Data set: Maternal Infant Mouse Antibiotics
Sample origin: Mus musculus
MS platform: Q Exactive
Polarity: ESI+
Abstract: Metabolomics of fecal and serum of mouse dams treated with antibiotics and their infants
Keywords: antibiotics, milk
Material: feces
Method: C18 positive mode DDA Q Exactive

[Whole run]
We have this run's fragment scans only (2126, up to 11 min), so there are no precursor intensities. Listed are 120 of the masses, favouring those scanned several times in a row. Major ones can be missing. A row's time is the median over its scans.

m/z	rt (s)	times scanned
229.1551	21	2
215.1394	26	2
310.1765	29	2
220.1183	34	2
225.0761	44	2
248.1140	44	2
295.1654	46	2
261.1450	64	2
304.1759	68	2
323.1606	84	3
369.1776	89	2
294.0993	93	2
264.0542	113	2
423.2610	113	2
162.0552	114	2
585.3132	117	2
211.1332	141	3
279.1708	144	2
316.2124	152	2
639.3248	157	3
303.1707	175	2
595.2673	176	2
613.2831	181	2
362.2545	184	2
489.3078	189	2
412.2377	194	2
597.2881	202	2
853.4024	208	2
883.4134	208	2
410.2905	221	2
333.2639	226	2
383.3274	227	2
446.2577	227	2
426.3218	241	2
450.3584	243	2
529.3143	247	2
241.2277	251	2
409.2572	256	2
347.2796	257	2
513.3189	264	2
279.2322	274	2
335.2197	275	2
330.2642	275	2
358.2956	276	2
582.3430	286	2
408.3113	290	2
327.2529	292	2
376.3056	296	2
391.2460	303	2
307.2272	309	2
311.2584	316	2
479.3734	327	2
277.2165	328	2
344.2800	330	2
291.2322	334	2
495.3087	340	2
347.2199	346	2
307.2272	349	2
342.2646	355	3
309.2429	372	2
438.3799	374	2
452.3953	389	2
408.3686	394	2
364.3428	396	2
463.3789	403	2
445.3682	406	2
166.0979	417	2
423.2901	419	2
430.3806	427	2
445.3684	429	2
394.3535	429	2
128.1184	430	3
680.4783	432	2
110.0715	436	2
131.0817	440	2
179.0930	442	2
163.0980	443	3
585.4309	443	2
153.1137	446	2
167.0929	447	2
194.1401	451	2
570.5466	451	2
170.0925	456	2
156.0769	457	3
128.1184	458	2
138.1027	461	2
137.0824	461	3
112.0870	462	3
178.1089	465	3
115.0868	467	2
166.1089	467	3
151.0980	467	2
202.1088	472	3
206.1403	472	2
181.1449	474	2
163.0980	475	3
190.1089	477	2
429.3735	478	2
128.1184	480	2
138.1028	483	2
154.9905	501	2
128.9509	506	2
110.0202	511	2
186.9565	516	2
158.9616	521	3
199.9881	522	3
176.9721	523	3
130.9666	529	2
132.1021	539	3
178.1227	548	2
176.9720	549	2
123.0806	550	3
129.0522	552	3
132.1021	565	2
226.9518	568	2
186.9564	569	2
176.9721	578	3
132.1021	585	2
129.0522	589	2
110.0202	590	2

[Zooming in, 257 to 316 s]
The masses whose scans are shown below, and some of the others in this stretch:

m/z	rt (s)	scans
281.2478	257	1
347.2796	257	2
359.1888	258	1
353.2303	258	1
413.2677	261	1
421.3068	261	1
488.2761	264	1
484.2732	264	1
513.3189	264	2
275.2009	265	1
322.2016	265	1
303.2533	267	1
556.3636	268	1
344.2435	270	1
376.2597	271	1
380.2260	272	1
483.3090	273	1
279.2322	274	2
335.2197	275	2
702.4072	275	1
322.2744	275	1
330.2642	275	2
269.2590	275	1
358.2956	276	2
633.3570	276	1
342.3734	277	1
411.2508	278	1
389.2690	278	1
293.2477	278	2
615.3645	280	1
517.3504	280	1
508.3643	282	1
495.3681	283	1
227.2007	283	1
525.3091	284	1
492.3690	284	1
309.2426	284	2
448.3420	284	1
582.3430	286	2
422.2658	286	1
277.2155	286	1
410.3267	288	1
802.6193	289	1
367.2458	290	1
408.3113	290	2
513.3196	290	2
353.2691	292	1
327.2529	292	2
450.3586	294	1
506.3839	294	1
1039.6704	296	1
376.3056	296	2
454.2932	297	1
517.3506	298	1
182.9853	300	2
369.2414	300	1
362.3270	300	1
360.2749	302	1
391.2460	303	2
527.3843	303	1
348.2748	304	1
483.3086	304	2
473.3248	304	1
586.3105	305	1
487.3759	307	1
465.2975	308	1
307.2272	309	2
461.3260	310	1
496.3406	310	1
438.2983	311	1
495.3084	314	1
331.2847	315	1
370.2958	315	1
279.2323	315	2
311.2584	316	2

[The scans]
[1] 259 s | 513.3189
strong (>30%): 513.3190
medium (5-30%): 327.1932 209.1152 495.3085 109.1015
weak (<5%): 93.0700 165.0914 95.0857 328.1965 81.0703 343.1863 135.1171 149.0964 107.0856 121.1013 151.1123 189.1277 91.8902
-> Losses from the precursor: H2O to 495.3085. Fragment formulas: 495.3085 C29H44NaO5+, 327.1932 C19H28NaO3+, 209.1152 C10H18NaO3+, 109.1015 C8H13+. Ion formula probably C29H46NaO6+.

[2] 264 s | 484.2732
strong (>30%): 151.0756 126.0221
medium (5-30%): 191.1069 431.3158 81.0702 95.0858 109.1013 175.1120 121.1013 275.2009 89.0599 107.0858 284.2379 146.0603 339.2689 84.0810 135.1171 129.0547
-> Assigned product ions: 151.0756 C9H11O2+, 126.0221 C2H8NO3S+. Ion C25H42NO6S+, likely [M+H]+ of C25H41NO6S; structure open.
Possible structures for C25H41NO6S [M+H]+ (probability):
  Cc1c(O)cc2c(c1C)OC(C)(CCCC(C)CCCC(C)C(=O)NCCS(=O)(=O)O)CC2 (in silico) 11%
  something else 89%

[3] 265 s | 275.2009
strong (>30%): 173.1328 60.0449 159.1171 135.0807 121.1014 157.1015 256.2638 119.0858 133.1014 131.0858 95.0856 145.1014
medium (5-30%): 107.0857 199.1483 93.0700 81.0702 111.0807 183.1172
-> Fragment formulas: 173.1328 C13H17+, 159.1171 C12H15+, 157.1015 C12H13+, 135.0807 C9H11O+. The ion is C18H27O2+.

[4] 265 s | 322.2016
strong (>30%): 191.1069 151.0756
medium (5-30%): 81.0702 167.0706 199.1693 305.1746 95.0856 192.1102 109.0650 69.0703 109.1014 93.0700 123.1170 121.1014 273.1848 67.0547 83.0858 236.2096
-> Fragments: 305.1746 C18H25O4+, 199.1693 C12H23O2+, 191.1069 C12H15O2+, 167.0706 C9H11O3+, 151.0756 C9H11O2+, 81.0702 C6H9+. Ion C18H28NO4+, likely [M+NH4]+ of C18H24O4; structure open.

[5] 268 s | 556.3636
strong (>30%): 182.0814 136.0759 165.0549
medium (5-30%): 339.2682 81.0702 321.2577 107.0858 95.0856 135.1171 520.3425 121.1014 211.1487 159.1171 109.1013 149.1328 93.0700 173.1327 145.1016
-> Losses from the precursor: 2 H2O to 520.3425. Fragment formulas: 182.0814 C9H12NO3+, 136.0759 C8H10NO+. Likely Tyr-DCA, CC(CCC(=O)NC(Cc1ccc(O)cc1)C(=O)O)C1CCC2C3CCC4CC(O)CCC4(C)C3CC(O)C12C or a close isomer (C33H49NO6, [M+H]+).
Possible structures for C33H49NO6 [M+H]+ (probability):
  Tyr-DCA, CC(CCC(=O)NC(Cc1ccc(O)cc1)C(=O)O)C1CCC2C3CCC4CC(O)CCC4(C)C3CC(O)C12C 20%
  something else 80%

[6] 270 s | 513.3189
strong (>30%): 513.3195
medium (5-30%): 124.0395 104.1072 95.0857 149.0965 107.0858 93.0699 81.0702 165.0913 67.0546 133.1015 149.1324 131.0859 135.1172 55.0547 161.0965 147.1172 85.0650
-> Ion C29H46NaO6+, likely [M+Na]+ of C29H46O6; structure open. A better scan would help confirm this.

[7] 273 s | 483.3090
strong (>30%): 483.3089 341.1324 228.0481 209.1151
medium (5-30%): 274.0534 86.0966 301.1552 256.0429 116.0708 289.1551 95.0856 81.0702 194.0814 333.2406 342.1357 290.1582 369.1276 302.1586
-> Small ions: 116.0708 C5H10NO2+, 95.0856 C7H11+, 86.0966 C5H12N+, 81.0702 C6H9+. Possible markers: 86.0966 (leucine or isoleucine immonium). No formula scored well. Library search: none.

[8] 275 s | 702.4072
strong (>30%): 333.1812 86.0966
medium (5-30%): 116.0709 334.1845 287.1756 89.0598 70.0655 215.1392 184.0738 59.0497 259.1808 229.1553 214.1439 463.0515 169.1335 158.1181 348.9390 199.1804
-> Ion C36H56N5O9+, likely [M+H]+ of C36H55N5O9; structure open. A better scan would help confirm this.

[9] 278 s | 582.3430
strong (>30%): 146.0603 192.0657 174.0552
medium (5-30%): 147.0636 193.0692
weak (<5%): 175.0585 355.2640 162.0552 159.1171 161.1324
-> Fragment formulas: 192.0657 C10H10NO3+, 174.0552 C10H8NO2+, 146.0603 C9H8NO+. Ion formula probably C34H48NO7+.

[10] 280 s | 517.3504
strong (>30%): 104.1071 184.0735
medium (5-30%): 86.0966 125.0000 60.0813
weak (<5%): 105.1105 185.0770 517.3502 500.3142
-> Small ions: 104.1071 C5H14NO+, 86.0966 C5H12N+, 60.0813 C3H10N+. Possible markers: 104.1071 (choline). No formula scored well. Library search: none.

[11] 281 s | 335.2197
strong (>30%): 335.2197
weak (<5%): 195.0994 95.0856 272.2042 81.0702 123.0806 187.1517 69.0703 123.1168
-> Assigned ions: 195.0994 C9H16NaO3+, 95.0856 C7H11+, 81.0702 C6H9+. Ion formula probably C18H32NaO4+.

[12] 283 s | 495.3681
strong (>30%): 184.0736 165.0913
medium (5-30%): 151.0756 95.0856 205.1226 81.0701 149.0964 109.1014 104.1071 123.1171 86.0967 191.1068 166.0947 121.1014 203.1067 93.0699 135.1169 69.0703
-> Small ions: 165.0913 C10H13O2+, 151.0756 C9H11O2+, 149.0964 C10H13O+, 95.0856 C7H11+, 81.0701 C6H9+. No formula scored well. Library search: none.

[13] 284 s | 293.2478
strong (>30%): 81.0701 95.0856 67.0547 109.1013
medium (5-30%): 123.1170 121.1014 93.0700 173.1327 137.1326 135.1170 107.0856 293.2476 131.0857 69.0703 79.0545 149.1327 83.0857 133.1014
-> Fragments: 109.1013 C8H13+, 95.0856 C7H11+, 81.0701 C6H9+, 67.0547 C5H7+. A weak lead: FA 18:3 methyl ester, C19H32O2, [M+H]+.

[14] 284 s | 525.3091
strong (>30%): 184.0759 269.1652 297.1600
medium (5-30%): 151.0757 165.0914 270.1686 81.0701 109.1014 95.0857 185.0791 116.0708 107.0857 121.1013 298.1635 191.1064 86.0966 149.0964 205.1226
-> Small ions: 165.0914 C10H13O2+, 151.0757 C9H11O2+, 109.1014 C8H13+, 95.0857 C7H11+, 81.0701 C6H9+. No formula scored well. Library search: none.

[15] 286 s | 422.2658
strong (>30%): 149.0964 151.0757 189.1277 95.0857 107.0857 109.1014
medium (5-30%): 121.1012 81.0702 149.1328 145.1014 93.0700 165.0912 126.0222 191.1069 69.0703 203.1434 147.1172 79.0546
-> Candidate ion formulas, none certain: C22H36N3O5+, score 0.62. The first would be C22H35N3O5 as [M+H]+. If C22H36N3O5+: peaks explained: 151.0757 C9H11O2+, 149.0964 C10H13O+. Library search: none.

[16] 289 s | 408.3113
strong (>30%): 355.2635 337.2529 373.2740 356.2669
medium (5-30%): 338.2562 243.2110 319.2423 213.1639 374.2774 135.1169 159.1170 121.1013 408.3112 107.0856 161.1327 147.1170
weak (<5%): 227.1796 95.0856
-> Losses from the precursor: H2O + NH3 to 373.2740. Fragment formulas: 355.2635 C24H35O2+, 337.2529 C24H33O+. [M+NH4]+ of C24H38O4; a weak lead is 7alpha-hydroxy-3-oxo-5beta-cholan-24-oate, CC(CCC(=O)O)C1CCC2C3C(O)CC4CC(=O)CCC4(C)C3CCC12C or something close to it. Class: Steroids and steroid derivatives.

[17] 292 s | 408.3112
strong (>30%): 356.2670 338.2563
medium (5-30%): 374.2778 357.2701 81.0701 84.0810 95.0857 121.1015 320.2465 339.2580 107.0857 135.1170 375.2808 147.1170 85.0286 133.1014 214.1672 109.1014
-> Peaks explained: 95.0857 C7H11+, 81.0701 C6H9+. Ion C24H42NO4+, likely [M+NH4]+ of C24H38O4; structure open. Much of the strong signal is not assigned to this ion.

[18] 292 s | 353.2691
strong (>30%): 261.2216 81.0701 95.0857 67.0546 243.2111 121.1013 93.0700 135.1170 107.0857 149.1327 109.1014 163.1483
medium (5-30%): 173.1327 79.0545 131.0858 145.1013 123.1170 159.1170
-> Assigned ions: 261.2216 C18H29O+, 243.2111 C18H27+, 95.0857 C7H11+, 93.0700 C7H9+, 81.0701 C6H9+, 67.0546 C5H7+. A weak lead: MG 18:3, C21H36O4, [M+H]+.

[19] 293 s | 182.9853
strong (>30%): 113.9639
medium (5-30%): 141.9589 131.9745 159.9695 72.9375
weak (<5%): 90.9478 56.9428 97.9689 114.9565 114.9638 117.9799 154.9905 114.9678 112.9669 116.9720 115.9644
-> Likely inorganic or metal-containing ion.

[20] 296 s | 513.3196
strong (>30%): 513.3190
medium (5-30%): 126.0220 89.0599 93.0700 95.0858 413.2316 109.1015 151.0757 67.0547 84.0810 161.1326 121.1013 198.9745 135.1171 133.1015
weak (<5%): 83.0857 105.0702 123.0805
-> Small ions: 151.0757 C9H11O2+, 109.1015 C8H13+, 95.0858 C7H11+, 93.0700 C7H9+, 89.0599 C4H9O2+. Possible markers: 89.0599 (polyethylene glycol unit). No formula scored well. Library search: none.

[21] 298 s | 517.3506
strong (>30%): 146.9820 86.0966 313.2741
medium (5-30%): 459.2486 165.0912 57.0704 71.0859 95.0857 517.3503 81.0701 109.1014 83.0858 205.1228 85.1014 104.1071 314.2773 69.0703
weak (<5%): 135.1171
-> Small ions: 95.0857 C7H11+, 86.0966 C5H12N+, 81.0701 C6H9+, 71.0859 C5H11+, 57.0704 C4H9+. No formula scored well. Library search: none.

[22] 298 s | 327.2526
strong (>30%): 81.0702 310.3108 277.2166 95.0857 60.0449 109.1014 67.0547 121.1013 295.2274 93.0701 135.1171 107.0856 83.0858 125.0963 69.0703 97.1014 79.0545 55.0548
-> Losses from the precursor: CH4O to 295.2274. Fragments: 277.2166 C18H29O2+, 81.0702 C6H9+. Ion formula probably C19H35O4+.

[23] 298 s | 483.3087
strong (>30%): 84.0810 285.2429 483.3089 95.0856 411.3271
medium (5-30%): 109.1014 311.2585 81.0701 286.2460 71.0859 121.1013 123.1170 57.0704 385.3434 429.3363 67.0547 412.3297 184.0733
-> Small ions: 109.1014 C8H13+, 95.0856 C7H11+, 84.0810 C5H10N+, 81.0701 C6H9+, 71.0859 C5H11+. Possible markers: 84.0810 (lysine or pipecolate immonium). No formula scored well. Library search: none.

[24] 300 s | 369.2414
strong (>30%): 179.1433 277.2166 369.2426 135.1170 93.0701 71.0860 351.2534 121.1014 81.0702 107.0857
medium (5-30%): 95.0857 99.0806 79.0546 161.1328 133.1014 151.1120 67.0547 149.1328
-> Small ions: 135.1170 C10H15+, 107.0857 C8H11+, 93.0701 C7H9+, 81.0702 C6H9+, 71.0860 C5H11+. Candidate ion formulas, none certain: C22H34NaO3+, score 0.16. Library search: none.

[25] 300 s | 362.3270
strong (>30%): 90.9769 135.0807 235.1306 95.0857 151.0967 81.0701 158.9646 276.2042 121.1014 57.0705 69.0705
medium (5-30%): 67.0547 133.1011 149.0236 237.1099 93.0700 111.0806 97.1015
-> Ion C20H44NO4+, likely [M+NH4]+ of C20H40O4; structure open. A better scan would help confirm this.
Possible structures for C20H40O4 [M+NH4]+ (probability):
  9,10-dimethoxyoctadecanoic acid, CCCCCCCCC(OC)C(CCCCCCCC(=O)O)OC 7%
  10,12-dimethoxyoctadecanoic acid, CCCCCCC(CC(CCCCCCCCC(=O)O)OC)OC 4%
  something else 89%

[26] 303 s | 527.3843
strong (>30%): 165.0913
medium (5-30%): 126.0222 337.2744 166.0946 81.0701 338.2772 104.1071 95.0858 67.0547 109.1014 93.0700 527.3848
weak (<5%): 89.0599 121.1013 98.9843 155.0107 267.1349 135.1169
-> Small ions: 165.0913 C10H13O2+, 104.1071 C5H14NO+, 95.0858 C7H11+, 81.0701 C6H9+, 67.0547 C5H7+. Candidate ion formulas, none certain: C32H51N2O4+, score 0.25. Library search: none.

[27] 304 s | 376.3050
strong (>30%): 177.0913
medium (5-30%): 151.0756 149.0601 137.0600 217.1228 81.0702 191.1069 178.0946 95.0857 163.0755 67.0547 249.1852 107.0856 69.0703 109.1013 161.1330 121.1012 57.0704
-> Small ions: 151.0756 C9H11O2+, 137.0600 C8H9O2+, 95.0857 C7H11+, 81.0702 C6H9+, 67.0547 C5H7+. No formula scored well. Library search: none.

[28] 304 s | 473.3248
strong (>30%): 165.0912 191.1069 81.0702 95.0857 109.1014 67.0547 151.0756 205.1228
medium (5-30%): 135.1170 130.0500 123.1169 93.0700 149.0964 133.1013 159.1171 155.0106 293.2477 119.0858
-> Assigned ions: 191.1069 C12H15O2+, 165.0912 C10H13O2+, 81.0702 C6H9+. Ion C27H46NaO5+, likely [M+Na]+ of C27H46O5; structure open.

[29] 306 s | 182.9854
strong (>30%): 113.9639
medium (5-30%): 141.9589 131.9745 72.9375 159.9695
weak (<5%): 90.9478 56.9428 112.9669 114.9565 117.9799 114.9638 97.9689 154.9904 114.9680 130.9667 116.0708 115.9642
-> Likely inorganic or metal-containing ion.

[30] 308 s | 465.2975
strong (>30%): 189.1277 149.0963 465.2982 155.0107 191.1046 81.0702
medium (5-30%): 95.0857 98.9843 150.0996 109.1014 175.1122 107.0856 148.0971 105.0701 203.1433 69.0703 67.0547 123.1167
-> Small ions: 149.0963 C10H13O+, 109.1014 C8H13+, 107.0856 C8H11+, 95.0857 C7H11+, 81.0702 C6H9+. Candidate ion formulas, none certain: C23H46O7P+, score 0.27. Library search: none.

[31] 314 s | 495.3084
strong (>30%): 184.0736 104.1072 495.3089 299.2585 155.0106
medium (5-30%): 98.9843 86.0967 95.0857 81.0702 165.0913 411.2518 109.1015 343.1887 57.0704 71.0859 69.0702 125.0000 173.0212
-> Small ions: 165.0913 C10H13O2+, 104.1072 C5H14NO+, 95.0857 C7H11+, 86.0967 C5H12N+, 81.0702 C6H9+. Possible markers: 104.1072 (choline). No formula scored well. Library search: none.

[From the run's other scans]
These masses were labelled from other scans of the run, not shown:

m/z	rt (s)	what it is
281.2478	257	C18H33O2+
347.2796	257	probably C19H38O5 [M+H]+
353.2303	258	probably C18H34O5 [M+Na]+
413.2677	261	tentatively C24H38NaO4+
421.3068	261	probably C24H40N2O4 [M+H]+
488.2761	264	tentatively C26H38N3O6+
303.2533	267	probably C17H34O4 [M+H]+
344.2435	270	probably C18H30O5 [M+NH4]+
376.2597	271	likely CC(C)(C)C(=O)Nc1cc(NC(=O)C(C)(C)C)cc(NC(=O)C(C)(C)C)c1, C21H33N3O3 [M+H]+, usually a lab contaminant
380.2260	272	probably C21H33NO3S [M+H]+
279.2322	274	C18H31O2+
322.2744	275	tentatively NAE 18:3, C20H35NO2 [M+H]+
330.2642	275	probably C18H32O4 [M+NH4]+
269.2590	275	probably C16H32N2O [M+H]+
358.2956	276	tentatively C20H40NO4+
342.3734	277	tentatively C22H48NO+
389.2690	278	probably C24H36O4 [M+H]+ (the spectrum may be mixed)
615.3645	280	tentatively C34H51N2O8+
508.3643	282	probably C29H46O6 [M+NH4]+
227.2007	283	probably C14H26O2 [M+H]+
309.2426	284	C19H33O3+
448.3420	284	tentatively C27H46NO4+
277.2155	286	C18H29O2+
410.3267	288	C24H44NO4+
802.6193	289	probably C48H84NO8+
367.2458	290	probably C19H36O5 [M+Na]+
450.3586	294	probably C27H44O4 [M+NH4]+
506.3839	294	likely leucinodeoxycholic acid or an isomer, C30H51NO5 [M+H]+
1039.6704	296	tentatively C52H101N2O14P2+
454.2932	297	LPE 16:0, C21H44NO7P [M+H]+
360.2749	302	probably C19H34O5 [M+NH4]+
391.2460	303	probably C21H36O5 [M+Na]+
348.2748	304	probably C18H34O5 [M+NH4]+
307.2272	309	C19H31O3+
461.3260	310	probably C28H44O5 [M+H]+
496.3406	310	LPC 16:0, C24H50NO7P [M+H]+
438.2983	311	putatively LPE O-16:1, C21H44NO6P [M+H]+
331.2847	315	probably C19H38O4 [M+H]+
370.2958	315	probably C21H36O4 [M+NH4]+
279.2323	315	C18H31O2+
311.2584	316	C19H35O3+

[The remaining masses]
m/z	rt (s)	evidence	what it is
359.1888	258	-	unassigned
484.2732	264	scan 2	probably C25H41NO6S [M+H]+
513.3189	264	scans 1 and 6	probably C29H46O6 [M+Na]+
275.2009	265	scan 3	C18H27O2+
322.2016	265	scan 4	probably C18H24O4 [M+NH4]+
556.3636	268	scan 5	likely Tyr-DCA or an isomer, C33H49NO6 [M+H]+
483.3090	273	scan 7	unassigned
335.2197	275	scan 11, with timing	probably [M+Na]+ of the molecule that gives 330.2642 (C18H32O4)
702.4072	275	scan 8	probably C36H55N5O9 [M+H]+
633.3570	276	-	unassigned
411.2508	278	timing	probably [M+Na]+ of the molecule that gives 389.2690 (C24H36O4)
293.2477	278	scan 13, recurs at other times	tentatively FA 18:3 methyl ester, C19H32O2 [M+H]+ (perhaps background, or a peak's tail)
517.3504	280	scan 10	unassigned
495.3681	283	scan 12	unassigned
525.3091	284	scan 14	unassigned
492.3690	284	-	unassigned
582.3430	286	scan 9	tentatively C34H48NO7+
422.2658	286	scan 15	unassigned
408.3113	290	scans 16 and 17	tentatively 7alpha-hydroxy-3-oxo-5beta-cholan-24-oate or an isomer, C24H38O4 [M+NH4]+
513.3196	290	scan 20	unassigned
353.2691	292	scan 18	tentatively MG 18:3, C21H36O4 [M+H]+
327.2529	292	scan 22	tentatively C19H35O4+
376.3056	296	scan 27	unassigned
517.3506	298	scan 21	unassigned
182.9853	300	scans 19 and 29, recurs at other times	probably an inorganic or metal-containing ion (perhaps background, or a peak's tail)
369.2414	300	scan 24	unassigned
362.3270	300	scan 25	probably C20H40O4 [M+NH4]+
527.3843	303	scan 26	unassigned
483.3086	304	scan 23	unassigned
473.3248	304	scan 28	probably C27H46O5 [M+Na]+
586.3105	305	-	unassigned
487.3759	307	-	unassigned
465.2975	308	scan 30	unassigned
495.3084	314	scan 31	unassigned

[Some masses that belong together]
- At 275 s, 2 masses probably come from one molecule, C18H32O4: 330.2642 [M+NH4]+ and 335.2197 [M+Na]+.
- At 278 s, 2 masses probably come from one molecule, C24H36O4: 389.2690 [M+H]+ and 411.2508 [M+Na]+.